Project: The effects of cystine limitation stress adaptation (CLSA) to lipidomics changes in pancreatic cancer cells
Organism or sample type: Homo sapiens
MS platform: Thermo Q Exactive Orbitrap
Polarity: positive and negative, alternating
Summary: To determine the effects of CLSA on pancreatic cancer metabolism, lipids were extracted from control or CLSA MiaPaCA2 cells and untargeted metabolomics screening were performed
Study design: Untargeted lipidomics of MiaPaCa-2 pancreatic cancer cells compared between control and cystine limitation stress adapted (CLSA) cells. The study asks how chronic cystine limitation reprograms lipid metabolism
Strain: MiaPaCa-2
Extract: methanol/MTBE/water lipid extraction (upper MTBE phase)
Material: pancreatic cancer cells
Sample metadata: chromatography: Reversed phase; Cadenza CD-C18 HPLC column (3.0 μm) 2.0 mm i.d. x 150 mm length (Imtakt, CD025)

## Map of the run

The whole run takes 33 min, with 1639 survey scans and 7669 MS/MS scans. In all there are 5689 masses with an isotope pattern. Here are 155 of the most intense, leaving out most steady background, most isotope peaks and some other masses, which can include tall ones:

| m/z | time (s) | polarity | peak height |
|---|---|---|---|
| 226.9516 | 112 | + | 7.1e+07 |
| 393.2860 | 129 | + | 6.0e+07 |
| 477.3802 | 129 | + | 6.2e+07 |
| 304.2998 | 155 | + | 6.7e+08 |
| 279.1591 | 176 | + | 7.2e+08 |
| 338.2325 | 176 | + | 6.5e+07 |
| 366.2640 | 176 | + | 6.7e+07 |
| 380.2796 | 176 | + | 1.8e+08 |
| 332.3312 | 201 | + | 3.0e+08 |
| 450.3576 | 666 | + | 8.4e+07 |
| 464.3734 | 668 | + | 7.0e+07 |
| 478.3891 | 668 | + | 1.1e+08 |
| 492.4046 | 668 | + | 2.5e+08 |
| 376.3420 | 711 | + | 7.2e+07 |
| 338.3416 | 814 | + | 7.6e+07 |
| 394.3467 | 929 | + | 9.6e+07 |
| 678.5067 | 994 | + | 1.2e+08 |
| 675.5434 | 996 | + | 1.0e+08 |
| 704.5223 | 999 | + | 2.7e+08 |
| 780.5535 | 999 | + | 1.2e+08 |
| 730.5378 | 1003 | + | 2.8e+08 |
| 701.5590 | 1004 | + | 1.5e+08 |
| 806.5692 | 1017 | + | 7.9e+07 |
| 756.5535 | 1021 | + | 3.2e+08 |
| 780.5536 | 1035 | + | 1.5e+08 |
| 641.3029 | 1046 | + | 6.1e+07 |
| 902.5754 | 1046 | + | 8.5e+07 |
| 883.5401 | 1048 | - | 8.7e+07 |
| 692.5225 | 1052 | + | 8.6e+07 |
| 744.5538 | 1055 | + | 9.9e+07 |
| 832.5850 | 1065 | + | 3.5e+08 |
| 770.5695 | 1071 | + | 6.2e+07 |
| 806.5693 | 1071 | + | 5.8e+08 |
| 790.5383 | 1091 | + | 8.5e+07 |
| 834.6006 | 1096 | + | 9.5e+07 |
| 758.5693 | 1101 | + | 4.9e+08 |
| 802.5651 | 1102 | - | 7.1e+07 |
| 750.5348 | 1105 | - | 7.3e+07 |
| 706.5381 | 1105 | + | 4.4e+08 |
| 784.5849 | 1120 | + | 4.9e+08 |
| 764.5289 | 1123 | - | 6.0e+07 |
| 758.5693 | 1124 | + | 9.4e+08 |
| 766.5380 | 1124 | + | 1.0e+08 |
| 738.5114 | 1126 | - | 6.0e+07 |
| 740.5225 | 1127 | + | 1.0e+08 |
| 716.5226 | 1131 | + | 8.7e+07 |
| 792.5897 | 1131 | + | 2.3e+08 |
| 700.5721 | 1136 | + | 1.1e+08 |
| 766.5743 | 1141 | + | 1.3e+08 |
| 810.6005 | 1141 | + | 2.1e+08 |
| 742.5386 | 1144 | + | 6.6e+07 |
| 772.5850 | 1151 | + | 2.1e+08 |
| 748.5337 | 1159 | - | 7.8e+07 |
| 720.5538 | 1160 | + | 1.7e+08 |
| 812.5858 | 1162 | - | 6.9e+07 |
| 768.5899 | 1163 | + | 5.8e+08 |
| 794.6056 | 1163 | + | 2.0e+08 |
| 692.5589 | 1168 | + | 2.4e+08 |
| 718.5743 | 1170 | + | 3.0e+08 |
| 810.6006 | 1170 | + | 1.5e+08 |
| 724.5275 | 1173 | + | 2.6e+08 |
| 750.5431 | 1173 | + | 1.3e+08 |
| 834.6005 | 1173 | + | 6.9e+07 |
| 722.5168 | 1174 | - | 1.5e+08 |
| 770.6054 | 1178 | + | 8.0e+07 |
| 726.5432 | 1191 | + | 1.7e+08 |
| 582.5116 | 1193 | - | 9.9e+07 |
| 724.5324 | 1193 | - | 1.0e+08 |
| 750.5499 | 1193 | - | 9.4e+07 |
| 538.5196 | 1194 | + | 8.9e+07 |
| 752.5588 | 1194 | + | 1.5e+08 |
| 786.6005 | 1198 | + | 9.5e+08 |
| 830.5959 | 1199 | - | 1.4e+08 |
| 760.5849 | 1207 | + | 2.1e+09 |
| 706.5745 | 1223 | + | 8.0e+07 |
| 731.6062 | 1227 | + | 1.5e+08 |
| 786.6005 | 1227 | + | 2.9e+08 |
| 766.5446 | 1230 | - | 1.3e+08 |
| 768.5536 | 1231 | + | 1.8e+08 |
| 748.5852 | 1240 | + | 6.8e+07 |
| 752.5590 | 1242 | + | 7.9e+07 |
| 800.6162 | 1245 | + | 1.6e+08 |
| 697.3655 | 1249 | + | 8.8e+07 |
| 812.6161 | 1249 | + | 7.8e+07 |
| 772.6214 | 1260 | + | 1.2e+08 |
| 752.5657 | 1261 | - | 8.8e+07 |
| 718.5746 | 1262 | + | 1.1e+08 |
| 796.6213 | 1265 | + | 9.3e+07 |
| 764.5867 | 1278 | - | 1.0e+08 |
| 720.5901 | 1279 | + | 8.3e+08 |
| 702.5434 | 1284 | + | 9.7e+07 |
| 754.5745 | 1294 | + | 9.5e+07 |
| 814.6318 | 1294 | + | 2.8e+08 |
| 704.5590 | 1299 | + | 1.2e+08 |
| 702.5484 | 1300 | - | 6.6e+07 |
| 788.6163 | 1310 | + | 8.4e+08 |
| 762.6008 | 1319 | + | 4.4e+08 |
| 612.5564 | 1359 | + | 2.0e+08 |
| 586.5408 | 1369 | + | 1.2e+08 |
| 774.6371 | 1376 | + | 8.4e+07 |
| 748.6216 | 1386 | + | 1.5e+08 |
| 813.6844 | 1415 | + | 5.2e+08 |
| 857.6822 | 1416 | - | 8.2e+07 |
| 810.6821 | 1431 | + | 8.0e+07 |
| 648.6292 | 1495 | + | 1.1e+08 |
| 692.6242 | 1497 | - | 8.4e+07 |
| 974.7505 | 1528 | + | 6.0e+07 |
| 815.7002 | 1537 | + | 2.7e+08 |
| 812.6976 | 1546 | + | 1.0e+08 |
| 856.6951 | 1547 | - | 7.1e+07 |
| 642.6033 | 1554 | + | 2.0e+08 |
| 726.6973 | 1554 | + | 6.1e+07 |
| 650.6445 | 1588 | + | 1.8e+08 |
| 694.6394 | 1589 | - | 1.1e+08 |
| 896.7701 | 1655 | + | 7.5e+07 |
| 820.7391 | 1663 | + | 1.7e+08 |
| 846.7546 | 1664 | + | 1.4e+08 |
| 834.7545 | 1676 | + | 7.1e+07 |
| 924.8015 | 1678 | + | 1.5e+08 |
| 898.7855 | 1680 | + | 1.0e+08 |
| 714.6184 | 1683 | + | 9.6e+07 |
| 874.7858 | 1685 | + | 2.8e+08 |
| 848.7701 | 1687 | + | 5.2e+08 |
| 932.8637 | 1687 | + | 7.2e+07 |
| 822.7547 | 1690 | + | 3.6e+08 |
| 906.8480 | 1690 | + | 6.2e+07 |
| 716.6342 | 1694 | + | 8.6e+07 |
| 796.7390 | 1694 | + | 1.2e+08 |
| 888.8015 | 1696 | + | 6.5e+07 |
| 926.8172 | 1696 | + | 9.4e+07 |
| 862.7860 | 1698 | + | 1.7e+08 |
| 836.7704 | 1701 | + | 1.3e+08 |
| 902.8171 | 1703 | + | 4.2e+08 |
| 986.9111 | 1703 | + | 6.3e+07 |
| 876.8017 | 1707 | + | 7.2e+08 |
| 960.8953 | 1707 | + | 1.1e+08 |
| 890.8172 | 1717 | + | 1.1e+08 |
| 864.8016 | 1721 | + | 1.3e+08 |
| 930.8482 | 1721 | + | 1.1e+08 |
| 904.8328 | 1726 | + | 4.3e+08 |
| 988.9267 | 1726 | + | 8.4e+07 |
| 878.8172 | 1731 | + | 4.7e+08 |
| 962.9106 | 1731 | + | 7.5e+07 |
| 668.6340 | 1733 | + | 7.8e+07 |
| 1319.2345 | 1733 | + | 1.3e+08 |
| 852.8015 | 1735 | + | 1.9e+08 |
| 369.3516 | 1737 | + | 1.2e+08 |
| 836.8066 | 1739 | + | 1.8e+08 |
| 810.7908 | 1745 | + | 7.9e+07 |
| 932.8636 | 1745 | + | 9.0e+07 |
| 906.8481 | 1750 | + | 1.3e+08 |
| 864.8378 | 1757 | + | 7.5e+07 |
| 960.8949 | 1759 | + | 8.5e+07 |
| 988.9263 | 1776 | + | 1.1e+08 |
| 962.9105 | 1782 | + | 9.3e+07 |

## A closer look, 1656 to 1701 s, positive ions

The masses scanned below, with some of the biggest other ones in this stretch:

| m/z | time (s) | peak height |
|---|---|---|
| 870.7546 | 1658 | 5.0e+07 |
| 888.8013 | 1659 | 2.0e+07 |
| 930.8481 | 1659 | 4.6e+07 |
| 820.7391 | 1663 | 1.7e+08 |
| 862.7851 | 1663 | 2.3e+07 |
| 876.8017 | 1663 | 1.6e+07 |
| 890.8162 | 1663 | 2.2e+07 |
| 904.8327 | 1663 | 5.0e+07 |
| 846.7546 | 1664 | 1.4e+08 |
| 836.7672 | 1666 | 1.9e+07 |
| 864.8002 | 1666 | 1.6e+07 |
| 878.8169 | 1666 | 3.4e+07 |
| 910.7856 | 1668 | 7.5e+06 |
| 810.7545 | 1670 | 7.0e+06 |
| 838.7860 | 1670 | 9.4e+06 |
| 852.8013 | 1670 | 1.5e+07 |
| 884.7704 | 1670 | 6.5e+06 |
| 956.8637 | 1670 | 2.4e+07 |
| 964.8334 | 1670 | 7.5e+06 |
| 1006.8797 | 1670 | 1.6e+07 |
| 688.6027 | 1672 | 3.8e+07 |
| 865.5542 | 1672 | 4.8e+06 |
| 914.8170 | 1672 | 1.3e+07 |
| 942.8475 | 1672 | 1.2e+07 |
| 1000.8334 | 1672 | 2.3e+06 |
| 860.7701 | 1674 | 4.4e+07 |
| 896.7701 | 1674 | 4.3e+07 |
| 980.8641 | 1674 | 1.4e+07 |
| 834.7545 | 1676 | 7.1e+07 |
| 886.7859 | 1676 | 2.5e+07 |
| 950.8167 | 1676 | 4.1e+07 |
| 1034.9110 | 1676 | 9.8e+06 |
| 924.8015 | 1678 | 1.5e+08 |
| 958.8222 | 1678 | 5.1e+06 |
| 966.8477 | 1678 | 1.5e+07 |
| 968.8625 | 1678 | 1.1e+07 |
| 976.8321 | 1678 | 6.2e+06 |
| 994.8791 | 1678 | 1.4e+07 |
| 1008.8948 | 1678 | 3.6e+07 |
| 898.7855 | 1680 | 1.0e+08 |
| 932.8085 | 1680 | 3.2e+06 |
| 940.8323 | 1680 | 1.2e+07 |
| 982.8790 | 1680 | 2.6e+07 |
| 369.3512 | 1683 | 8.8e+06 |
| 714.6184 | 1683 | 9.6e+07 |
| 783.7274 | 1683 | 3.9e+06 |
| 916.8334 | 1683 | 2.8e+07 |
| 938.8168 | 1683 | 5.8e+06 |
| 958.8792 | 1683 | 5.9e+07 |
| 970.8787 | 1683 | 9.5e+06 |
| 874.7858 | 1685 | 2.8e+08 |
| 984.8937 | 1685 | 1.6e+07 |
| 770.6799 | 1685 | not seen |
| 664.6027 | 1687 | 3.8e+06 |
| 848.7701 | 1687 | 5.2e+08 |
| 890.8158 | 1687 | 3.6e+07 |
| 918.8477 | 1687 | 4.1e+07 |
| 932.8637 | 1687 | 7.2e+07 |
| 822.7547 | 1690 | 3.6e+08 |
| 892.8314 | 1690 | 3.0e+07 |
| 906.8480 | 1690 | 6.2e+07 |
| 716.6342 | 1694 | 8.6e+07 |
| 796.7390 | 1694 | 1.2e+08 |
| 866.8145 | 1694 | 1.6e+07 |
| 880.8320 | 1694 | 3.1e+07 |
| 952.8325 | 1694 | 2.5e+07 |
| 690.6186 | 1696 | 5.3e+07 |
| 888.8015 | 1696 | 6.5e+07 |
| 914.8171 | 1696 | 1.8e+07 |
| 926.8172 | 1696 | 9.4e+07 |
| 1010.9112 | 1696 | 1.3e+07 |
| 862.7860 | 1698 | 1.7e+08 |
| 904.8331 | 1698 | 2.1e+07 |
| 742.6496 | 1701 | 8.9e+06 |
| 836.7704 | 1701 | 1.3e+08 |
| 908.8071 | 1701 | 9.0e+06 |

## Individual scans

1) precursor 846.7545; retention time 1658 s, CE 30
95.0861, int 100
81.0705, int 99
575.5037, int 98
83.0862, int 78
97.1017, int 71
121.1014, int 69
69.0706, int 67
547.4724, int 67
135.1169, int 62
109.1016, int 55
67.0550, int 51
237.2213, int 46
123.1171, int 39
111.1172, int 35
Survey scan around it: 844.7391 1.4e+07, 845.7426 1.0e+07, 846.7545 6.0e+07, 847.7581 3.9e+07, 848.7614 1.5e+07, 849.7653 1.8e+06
triacylglycerol; TG 50:3; C53H96O6; [M+NH4]+.
Peak formulas, by exact mass: 575.5037: C37H67O4+ | 547.4724: C35H63O4+ | 237.2213: C16H29O+ | 135.1169: C10H15+ | 123.1171: C9H15+ | 121.1014: C9H13+ | 111.1172: C8H15+ | 109.1016: C8H13+ | 97.1017: C7H13+ | 95.0861: C7H11+ | 83.0862: C6H11+ | 81.0705: C6H9+ | 69.0706: C5H9+ | 67.0550: C5H7+

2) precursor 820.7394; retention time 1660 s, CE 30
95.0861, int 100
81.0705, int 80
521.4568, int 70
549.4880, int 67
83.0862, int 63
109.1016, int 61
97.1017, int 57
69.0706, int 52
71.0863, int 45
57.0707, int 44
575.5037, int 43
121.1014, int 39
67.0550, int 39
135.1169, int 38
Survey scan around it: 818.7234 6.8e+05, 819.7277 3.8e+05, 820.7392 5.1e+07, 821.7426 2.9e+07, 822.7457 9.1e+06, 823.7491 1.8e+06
Lipid: TG 48:2 (C51H94O6, [M+NH4]+).
Peak formulas, by exact mass: 575.5037: C37H67O4+ | 549.4880: C35H65O4+ | 521.4568: C33H61O4+ | 135.1169: C10H15+ | 121.1014: C9H13+ | 109.1016: C8H13+ | 97.1017: C7H13+ | 95.0861: C7H11+ | 83.0862: C6H11+ | 81.0705: C6H9+ | 71.0863: C5H11+ | 69.0706: C5H9+ | 67.0550: C5H7+ | 57.0707: C4H9+

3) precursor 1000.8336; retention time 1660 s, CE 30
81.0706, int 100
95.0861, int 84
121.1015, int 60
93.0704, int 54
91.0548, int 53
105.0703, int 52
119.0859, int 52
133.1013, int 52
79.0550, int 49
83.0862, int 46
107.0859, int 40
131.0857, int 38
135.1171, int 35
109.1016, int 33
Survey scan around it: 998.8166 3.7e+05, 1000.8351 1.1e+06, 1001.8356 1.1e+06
Best ion formula, uncertain: C65H110NO6+.
Peak formulas, by exact mass: 135.1171: C10H15+ | 133.1013: C10H13+ | 131.0857: C10H11+ | 121.1015: C9H13+ | 119.0859: C9H11+ | 109.1016: C8H13+ | 107.0859: C8H11+ | 105.0703: C8H9+ | 95.0861: C7H11+ | 93.0704: C7H9+ | 91.0548: C7H7+ | 83.0862: C6H11+ | 81.0706: C6H9+ | 79.0550: C6H7+

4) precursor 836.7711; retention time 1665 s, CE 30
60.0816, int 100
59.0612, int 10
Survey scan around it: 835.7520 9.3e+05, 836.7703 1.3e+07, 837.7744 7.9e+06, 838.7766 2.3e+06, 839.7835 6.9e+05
Best ion formula, uncertain: C52H102NO6+.
Peak formulas, by exact mass: 60.0816: C3H10N+

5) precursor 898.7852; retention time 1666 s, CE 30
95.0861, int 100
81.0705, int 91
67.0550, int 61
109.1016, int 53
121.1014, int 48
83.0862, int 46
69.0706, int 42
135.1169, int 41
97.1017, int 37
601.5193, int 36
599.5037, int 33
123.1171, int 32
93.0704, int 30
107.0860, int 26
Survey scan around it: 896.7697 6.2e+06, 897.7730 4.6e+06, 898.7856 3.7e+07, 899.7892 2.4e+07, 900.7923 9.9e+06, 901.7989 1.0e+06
Level 3: TG 54:5 | C57H100O6 | [M+NH4]+.
Peak formulas, by exact mass: 601.5193: C39H69O4+ | 599.5037: C39H67O4+ | 135.1169: C10H15+ | 123.1171: C9H15+ | 121.1014: C9H13+ | 109.1016: C8H13+ | 107.0860: C8H11+ | 97.1017: C7H13+ | 95.0861: C7H11+ | 93.0704: C7H9+ | 83.0862: C6H11+ | 81.0705: C6H9+ | 69.0706: C5H9+ | 67.0550: C5H7+

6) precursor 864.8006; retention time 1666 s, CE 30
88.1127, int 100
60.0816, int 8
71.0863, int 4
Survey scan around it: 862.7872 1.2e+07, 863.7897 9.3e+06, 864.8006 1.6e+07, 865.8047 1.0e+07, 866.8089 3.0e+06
Best ion formula, uncertain: C54H106NO6+.
Peak formulas, by exact mass: 71.0863: C5H11+

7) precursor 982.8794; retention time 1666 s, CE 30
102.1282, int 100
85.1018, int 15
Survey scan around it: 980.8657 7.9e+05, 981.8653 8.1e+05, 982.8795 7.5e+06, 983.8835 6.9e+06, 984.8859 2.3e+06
Composition C63H116NO6+; not identified further. Class: Glycerolipids. This scan alone may not settle the call.
Peak formulas, by exact mass: 85.1018: C6H13+

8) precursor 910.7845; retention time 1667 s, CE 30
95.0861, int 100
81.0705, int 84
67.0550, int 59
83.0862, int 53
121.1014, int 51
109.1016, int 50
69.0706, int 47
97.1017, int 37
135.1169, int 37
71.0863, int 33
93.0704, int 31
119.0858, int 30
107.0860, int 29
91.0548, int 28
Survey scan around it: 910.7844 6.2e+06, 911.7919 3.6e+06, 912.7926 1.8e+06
Best ion formula, uncertain: C58H104NO6+.
Peak formulas, by exact mass: 135.1169: C10H15+ | 121.1014: C9H13+ | 119.0858: C9H11+ | 109.1016: C8H13+ | 107.0860: C8H11+ | 97.1017: C7H13+ | 95.0861: C7H11+ | 93.0704: C7H9+ | 91.0548: C7H7+ | 83.0862: C6H11+ | 81.0705: C6H9+ | 71.0863: C5H11+ | 69.0706: C5H9+ | 67.0550: C5H7+

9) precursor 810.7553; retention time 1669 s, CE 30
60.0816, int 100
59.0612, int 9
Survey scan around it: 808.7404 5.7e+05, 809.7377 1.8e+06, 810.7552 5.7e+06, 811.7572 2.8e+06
Best ion formula, uncertain: C50H100NO6+.
Peak formulas, by exact mass: 60.0816: C3H10N+

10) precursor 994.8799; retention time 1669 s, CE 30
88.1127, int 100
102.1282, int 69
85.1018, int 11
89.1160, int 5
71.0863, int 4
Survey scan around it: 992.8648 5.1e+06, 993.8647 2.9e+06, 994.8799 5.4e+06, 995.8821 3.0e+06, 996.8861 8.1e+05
Best ion formula, uncertain: C64H116NO6+. This scan alone may not settle the call.
Peak formulas, by exact mass: 85.1018: C6H13+

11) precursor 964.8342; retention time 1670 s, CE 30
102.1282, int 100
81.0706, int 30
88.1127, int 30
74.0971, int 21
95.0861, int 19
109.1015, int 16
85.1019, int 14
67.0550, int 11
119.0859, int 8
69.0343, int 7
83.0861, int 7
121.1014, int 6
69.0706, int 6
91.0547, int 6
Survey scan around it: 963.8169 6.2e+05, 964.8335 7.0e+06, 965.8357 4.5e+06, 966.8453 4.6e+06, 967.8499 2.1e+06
Composition C62H110NO6+; not identified further.
Peak formulas, by exact mass: 121.1014: C9H13+ | 119.0859: C9H11+ | 109.1015: C8H13+ | 95.0861: C7H11+ | 91.0547: C7H7+ | 85.1019: C6H13+ | 83.0861: C6H11+ | 81.0706: C6H9+ | 69.0706: C5H9+ | 69.0343: C4H5O+ | 67.0550: C5H7+

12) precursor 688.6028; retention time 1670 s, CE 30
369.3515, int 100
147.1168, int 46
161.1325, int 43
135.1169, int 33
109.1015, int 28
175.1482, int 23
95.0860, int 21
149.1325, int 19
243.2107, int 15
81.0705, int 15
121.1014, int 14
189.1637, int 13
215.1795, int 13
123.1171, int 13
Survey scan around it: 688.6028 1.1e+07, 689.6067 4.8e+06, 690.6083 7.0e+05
Lipid: CE 20:5 (C47H74O2, [M+NH4]+).
Peak formulas, by exact mass: 369.3515: C27H45+ | 243.2107: C18H27+ | 215.1795: C16H23+ | 189.1637: C14H21+ | 175.1482: C13H19+ | 161.1325: C12H17+ | 149.1325: C11H17+ | 147.1168: C11H15+ | 135.1169: C10H15+ | 123.1171: C9H15+ | 121.1014: C9H13+ | 109.1015: C8H13+ | 95.0860: C7H11+ | 81.0705: C6H9+

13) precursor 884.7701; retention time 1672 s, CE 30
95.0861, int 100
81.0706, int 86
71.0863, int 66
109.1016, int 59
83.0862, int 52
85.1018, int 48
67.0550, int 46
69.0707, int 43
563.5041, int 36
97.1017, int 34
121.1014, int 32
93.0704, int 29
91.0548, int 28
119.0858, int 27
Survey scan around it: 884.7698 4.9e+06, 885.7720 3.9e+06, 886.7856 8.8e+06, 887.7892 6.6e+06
Likely formula C56H98O6 ([M+NH4]+, ion C56H102NO6+). Class: Glycerolipids.
Peak formulas, by exact mass: 563.5041: C36H67O4+ | 121.1014: C9H13+ | 119.0858: C9H11+ | 109.1016: C8H13+ | 97.1017: C7H13+ | 95.0861: C7H11+ | 93.0704: C7H9+ | 91.0548: C7H7+ | 85.1018: C6H13+ | 83.0862: C6H11+ | 81.0706: C6H9+ | 71.0863: C5H11+ | 69.0707: C5H9+ | 67.0550: C5H7+

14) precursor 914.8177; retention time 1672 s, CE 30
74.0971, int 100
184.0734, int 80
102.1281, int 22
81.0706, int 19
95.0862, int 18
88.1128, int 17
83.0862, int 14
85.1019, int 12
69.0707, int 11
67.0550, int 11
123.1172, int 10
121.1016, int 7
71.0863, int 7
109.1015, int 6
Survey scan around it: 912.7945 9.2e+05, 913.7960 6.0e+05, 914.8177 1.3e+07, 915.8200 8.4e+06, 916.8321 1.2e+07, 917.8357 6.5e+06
Small ions: 123.1172 C9H15+, 121.1016 C9H13+, 109.1015 C8H13+, 102.1281 C6H16N+, 95.0862 C7H11+, 88.1128 C5H14N+, 85.1019 C6H13+, 83.0862 C6H11+, 81.0706 C6H9+, 74.0971 C4H12N+, 71.0863 C5H11+, 69.0707 C5H9+, 67.0550 C5H7+.

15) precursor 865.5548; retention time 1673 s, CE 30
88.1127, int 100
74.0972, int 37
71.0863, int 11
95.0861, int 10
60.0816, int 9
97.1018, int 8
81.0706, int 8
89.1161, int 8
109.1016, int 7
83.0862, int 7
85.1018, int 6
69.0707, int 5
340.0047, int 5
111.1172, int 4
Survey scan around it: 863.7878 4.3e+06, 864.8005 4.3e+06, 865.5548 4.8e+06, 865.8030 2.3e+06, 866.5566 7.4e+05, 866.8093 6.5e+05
Small ions: 109.1016 C8H13+, 97.1018 C7H13+, 95.0861 C7H11+, 88.1127 C5H14N+, 85.1018 C6H13+, 83.0862 C6H11+, 81.0706 C6H9+, 74.0972 C4H12N+, 71.0863 C5H11+, 69.0707 C5H9+, 60.0816 C3H10N+. The spectrum may be mixed.

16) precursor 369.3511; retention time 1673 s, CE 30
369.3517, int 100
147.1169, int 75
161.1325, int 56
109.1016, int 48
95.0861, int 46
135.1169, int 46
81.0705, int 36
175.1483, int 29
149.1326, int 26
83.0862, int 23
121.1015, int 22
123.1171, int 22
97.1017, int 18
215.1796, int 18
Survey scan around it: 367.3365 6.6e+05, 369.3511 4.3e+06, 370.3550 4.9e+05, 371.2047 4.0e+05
Composition C27H45+; not identified further. Class: Steroids and steroid derivatives. May be an in-source fragment.
Peak formulas, by exact mass: 369.3517: C27H45+ precursor | 215.1796: C16H23+ (loss of C11H22) | 175.1483: C13H19+ (loss of C14H26) | 161.1325: C12H17+ | 149.1326: C11H17+ | 147.1169: C11H15+ | 135.1169: C10H15+ | 123.1171: C9H15+ | 121.1015: C9H13+ | 109.1016: C8H13+ | 97.1017: C7H13+ | 95.0861: C7H11+ | 83.0862: C6H11+ | 81.0705: C6H9+

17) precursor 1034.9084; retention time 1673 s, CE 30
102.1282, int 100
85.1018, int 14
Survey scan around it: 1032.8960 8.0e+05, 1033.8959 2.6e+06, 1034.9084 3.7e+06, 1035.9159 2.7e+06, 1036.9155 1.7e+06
Best ion formula, uncertain: C67H120NO6+.
Peak formulas, by exact mass: 85.1018: C6H13+

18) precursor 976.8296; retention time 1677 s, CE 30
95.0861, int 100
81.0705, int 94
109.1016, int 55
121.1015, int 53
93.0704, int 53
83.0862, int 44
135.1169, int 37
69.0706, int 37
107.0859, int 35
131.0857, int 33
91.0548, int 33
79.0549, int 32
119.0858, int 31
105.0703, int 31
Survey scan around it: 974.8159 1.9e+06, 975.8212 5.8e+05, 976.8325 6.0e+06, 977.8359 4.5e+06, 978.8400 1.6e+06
Composition C63H110NO6+; not identified further. Class: Glycerolipids.
Peak formulas, by exact mass: 135.1169: C10H15+ | 131.0857: C10H11+ | 121.1015: C9H13+ | 119.0858: C9H11+ | 109.1016: C8H13+ | 107.0859: C8H11+ | 105.0703: C8H9+ | 95.0861: C7H11+ | 93.0704: C7H9+ | 91.0548: C7H7+ | 83.0862: C6H11+ | 81.0705: C6H9+ | 79.0549: C6H7+ | 69.0706: C5H9+

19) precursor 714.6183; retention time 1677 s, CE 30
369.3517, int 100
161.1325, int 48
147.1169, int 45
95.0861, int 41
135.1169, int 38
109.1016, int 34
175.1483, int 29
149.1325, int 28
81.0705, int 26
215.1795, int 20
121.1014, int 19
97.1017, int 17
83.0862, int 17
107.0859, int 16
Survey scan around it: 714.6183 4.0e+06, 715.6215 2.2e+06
Fragments are those of a cholesteryl ester. Mass fits CE 22:6, C49H76O2, as [M+NH4]+.
Peak formulas, by exact mass: 369.3517: C27H45+ | 215.1795: C16H23+ | 175.1483: C13H19+ | 161.1325: C12H17+ | 149.1325: C11H17+ | 147.1169: C11H15+ | 135.1169: C10H15+ | 121.1014: C9H13+ | 109.1016: C8H13+ | 107.0859: C8H11+ | 97.1017: C7H13+ | 95.0861: C7H11+ | 83.0862: C6H11+ | 81.0705: C6H9+

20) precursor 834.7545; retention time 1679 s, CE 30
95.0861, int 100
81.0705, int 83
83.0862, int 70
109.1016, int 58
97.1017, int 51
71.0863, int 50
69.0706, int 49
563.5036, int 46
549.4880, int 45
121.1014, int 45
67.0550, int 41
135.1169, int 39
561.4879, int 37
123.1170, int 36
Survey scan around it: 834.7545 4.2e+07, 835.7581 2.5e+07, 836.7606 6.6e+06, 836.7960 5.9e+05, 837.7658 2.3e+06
triacylglycerol; TG 49:2; C52H96O6; [M+NH4]+.
Peak formulas, by exact mass: 563.5036: C36H67O4+ | 561.4879: C36H65O4+ | 549.4880: C35H65O4+ | 135.1169: C10H15+ | 123.1170: C9H15+ | 121.1014: C9H13+ | 109.1016: C8H13+ | 97.1017: C7H13+ | 95.0861: C7H11+ | 83.0862: C6H11+ | 81.0705: C6H9+ | 71.0863: C5H11+ | 69.0706: C5H9+ | 67.0550: C5H7+

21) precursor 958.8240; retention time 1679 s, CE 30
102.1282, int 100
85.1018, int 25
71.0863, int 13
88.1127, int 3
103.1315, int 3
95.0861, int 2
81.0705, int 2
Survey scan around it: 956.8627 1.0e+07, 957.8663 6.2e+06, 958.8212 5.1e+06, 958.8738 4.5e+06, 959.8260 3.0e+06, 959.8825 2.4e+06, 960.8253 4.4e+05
Best ion formula, uncertain: C63H108NO5+. Another ion of the same compound would help confirm this.
Peak formulas, by exact mass: 102.1282: C6H16N+ | 85.1018: C6H13+ | 71.0863: C5H11+

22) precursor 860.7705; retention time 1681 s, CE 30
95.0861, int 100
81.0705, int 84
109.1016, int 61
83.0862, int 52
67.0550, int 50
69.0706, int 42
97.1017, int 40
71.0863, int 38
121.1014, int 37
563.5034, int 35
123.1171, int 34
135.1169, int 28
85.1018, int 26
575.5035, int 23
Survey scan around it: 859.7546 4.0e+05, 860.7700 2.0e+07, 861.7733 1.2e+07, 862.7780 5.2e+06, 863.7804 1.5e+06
[M+NH4]+ of TG 51:3, C54H98O6 (rule-based lipid annotation).
Peak formulas, by exact mass: 575.5035: C37H67O4+ | 563.5034: C36H67O4+ | 135.1169: C10H15+ | 123.1171: C9H15+ | 121.1014: C9H13+ | 109.1016: C8H13+ | 97.1017: C7H13+ | 95.0861: C7H11+ | 85.1018: C6H13+ | 83.0862: C6H11+ | 81.0705: C6H9+ | 71.0863: C5H11+ | 69.0706: C5H9+ | 67.0550: C5H7+

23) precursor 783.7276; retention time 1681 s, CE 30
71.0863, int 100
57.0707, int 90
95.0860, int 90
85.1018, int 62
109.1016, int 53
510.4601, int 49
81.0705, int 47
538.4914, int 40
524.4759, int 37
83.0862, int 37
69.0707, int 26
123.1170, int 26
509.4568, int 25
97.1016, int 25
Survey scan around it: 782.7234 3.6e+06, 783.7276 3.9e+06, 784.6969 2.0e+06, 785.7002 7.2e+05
Best ion formula, uncertain: C48H96NO6+.

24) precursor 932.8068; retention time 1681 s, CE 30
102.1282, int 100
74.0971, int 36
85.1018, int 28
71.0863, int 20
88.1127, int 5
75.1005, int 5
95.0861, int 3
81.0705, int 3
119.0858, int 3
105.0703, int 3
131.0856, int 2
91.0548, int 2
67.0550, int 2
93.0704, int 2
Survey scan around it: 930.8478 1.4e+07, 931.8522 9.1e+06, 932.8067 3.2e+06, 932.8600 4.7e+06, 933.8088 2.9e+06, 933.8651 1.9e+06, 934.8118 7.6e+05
Best ion formula, uncertain: C61H106NO5+. This scan alone may not settle the call. The spectrum may be mixed.
Peak formulas, by exact mass: 85.1018: C6H13+ | 71.0863: C5H11+

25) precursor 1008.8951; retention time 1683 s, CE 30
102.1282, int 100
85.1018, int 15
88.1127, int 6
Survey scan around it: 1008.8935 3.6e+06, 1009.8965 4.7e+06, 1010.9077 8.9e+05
Composition C65H118NO6+; not identified further. Class: Glycerolipids.
Peak formulas, by exact mass: 85.1018: C6H13+

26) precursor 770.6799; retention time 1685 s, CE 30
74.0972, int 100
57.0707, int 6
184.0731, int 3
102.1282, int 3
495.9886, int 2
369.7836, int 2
Small ions: 74.0972 C4H12N+, 57.0707 C4H9+.

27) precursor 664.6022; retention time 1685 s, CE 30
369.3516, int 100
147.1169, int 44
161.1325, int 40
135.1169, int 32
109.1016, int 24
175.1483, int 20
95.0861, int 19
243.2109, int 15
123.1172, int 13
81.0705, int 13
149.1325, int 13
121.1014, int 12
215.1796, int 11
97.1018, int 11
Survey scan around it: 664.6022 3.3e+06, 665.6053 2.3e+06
Level 3: CE 18:3 | C45H74O2 | [M+NH4]+.
Peak formulas, by exact mass: 369.3516: C27H45+ | 243.2109: C18H27+ | 215.1796: C16H23+ | 175.1483: C13H19+ | 161.1325: C12H17+ | 149.1325: C11H17+ | 147.1169: C11H15+ | 135.1169: C10H15+ | 123.1172: C9H15+ | 121.1014: C9H13+ | 109.1016: C8H13+ | 97.1018: C7H13+ | 95.0861: C7H11+ | 81.0705: C6H9+

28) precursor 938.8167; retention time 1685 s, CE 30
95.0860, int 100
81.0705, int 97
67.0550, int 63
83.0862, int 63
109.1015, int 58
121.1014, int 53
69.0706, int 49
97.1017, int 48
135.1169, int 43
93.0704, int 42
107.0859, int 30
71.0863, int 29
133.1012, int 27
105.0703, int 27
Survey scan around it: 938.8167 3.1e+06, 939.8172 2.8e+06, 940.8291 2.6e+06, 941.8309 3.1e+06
Likely formula C60H104O6 ([M+NH4]+, ion C60H108NO6+). Class: Glycerolipids.
Peak formulas, by exact mass: 135.1169: C10H15+ | 133.1012: C10H13+ | 121.1014: C9H13+ | 109.1015: C8H13+ | 107.0859: C8H11+ | 105.0703: C8H9+ | 97.1017: C7H13+ | 95.0860: C7H11+ | 93.0704: C7H9+ | 83.0862: C6H11+ | 81.0705: C6H9+ | 71.0863: C5H11+ | 69.0706: C5H9+ | 67.0550: C5H7+

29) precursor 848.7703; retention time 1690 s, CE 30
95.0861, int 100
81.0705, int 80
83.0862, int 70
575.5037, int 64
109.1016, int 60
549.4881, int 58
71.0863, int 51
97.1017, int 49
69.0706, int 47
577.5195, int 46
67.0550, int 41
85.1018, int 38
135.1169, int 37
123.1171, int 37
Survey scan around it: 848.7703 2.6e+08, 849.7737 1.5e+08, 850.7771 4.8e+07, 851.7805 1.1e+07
Level 3: TG 50:2 | C53H98O6 | [M+NH4]+.
Peak formulas, by exact mass: 577.5195: C37H69O4+ | 575.5037: C37H67O4+ | 549.4881: C35H65O4+ | 135.1169: C10H15+ | 123.1171: C9H15+ | 109.1016: C8H13+ | 97.1017: C7H13+ | 95.0861: C7H11+ | 85.1018: C6H13+ | 83.0862: C6H11+ | 81.0705: C6H9+ | 71.0863: C5H11+ | 69.0706: C5H9+ | 67.0550: C5H7+

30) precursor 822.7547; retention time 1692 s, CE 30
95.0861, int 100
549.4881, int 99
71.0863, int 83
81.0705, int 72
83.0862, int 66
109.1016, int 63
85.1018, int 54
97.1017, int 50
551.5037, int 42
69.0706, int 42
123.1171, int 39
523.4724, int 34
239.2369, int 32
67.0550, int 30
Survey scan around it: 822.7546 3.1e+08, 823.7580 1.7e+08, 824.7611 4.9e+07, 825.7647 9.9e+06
Level 3: TG 48:1 | C51H96O6 | [M+NH4]+.
Peak formulas, by exact mass: 551.5037: C35H67O4+ | 549.4881: C35H65O4+ | 523.4724: C33H63O4+ | 239.2369: C16H31O+ | 123.1171: C9H15+ | 109.1016: C8H13+ | 97.1017: C7H13+ | 95.0861: C7H11+ | 85.1018: C6H13+ | 83.0862: C6H11+ | 81.0705: C6H9+ | 71.0863: C5H11+ | 69.0706: C5H9+ | 67.0550: C5H7+

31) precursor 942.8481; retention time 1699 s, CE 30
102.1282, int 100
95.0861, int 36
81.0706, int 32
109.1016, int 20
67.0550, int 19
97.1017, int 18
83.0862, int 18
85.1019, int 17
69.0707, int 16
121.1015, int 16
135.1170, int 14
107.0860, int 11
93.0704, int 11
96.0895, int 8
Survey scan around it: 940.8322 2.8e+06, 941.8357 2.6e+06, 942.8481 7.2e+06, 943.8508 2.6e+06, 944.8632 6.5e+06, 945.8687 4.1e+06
Composition C60H112NO6+; not identified further. Class: Glycerolipids.
Peak formulas, by exact mass: 135.1170: C10H15+ | 121.1015: C9H13+ | 109.1016: C8H13+ | 107.0860: C8H11+ | 97.1017: C7H13+ | 95.0861: C7H11+ | 93.0704: C7H9+ | 85.1019: C6H13+ | 83.0862: C6H11+ | 81.0706: C6H9+ | 69.0707: C5H9+ | 67.0550: C5H7+

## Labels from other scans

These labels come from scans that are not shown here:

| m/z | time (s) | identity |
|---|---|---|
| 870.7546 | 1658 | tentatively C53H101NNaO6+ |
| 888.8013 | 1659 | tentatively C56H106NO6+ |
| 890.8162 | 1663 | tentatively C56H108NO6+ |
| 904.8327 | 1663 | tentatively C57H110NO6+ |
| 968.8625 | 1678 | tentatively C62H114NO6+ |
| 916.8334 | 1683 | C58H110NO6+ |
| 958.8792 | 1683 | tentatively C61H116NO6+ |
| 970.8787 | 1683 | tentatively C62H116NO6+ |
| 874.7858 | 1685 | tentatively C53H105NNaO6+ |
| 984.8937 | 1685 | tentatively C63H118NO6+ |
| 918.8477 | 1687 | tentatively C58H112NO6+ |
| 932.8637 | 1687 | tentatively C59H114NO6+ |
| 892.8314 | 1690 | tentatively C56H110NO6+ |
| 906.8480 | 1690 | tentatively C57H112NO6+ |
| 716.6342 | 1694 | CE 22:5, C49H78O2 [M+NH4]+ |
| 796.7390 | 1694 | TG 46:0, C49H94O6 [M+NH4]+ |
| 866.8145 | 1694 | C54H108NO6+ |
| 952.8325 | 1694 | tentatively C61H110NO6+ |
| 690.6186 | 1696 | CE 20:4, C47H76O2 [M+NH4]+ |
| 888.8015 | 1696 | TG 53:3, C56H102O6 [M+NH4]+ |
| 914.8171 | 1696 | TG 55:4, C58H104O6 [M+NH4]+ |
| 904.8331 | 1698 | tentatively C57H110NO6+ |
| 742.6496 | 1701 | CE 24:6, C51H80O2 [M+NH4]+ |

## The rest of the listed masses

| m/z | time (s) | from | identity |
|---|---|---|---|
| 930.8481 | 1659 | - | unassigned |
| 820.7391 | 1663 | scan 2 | TG 48:2, C51H94O6 [M+NH4]+ |
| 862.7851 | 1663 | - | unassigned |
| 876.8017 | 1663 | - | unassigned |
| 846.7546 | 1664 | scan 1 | TG 50:3, C53H96O6 [M+NH4]+ |
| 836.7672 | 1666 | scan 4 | tentatively C52H102NO6+ |
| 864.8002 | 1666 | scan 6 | tentatively C54H106NO6+ |
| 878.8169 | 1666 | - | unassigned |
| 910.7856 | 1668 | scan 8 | tentatively C58H104NO6+ |
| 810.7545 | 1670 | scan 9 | tentatively C50H100NO6+ |
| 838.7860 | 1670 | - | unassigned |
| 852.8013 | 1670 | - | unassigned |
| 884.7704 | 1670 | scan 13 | probably C56H98O6 [M+NH4]+ |
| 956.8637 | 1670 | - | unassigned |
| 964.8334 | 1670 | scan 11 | C62H110NO6+ |
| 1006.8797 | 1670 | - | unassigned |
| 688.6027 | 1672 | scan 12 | CE 20:5, C47H74O2 [M+NH4]+ |
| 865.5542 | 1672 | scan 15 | unassigned |
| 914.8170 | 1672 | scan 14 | unassigned |
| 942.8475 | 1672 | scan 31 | C60H112NO6+ |
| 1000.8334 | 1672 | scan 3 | tentatively C65H110NO6+ |
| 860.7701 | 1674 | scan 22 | TG 51:3, C54H98O6 [M+NH4]+ |
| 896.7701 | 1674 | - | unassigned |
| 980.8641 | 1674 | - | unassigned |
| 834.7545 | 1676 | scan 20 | TG 49:2, C52H96O6 [M+NH4]+ |
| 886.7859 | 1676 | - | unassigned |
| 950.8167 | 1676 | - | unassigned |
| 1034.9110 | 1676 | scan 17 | tentatively C67H120NO6+ |
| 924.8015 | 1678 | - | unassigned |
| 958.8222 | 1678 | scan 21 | tentatively C63H108NO5+ |
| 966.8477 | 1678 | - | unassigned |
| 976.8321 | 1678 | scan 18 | C63H110NO6+ |
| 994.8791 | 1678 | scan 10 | tentatively C64H116NO6+ |
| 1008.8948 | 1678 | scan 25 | C65H118NO6+ |
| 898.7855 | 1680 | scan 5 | TG 54:5, C57H100O6 [M+NH4]+ |
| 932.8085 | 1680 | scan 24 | tentatively C61H106NO5+ (the spectrum may be mixed) |
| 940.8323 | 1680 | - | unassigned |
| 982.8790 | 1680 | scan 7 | probably C63H116NO6+ |
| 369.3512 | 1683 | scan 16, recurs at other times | C27H45+ (perhaps background, or a peak's tail) |
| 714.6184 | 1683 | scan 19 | CE 22:6, C49H76O2 [M+NH4]+ |
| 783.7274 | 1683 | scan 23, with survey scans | probably an isotope peak of 782.7239 |
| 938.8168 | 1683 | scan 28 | probably C60H104O6 [M+NH4]+ |
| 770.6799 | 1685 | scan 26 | unassigned |
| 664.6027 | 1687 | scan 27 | CE 18:3, C45H74O2 [M+NH4]+ |
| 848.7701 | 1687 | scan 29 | TG 50:2, C53H98O6 [M+NH4]+ |
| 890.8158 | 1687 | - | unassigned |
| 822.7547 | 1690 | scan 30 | TG 48:1, C51H96O6 [M+NH4]+ |
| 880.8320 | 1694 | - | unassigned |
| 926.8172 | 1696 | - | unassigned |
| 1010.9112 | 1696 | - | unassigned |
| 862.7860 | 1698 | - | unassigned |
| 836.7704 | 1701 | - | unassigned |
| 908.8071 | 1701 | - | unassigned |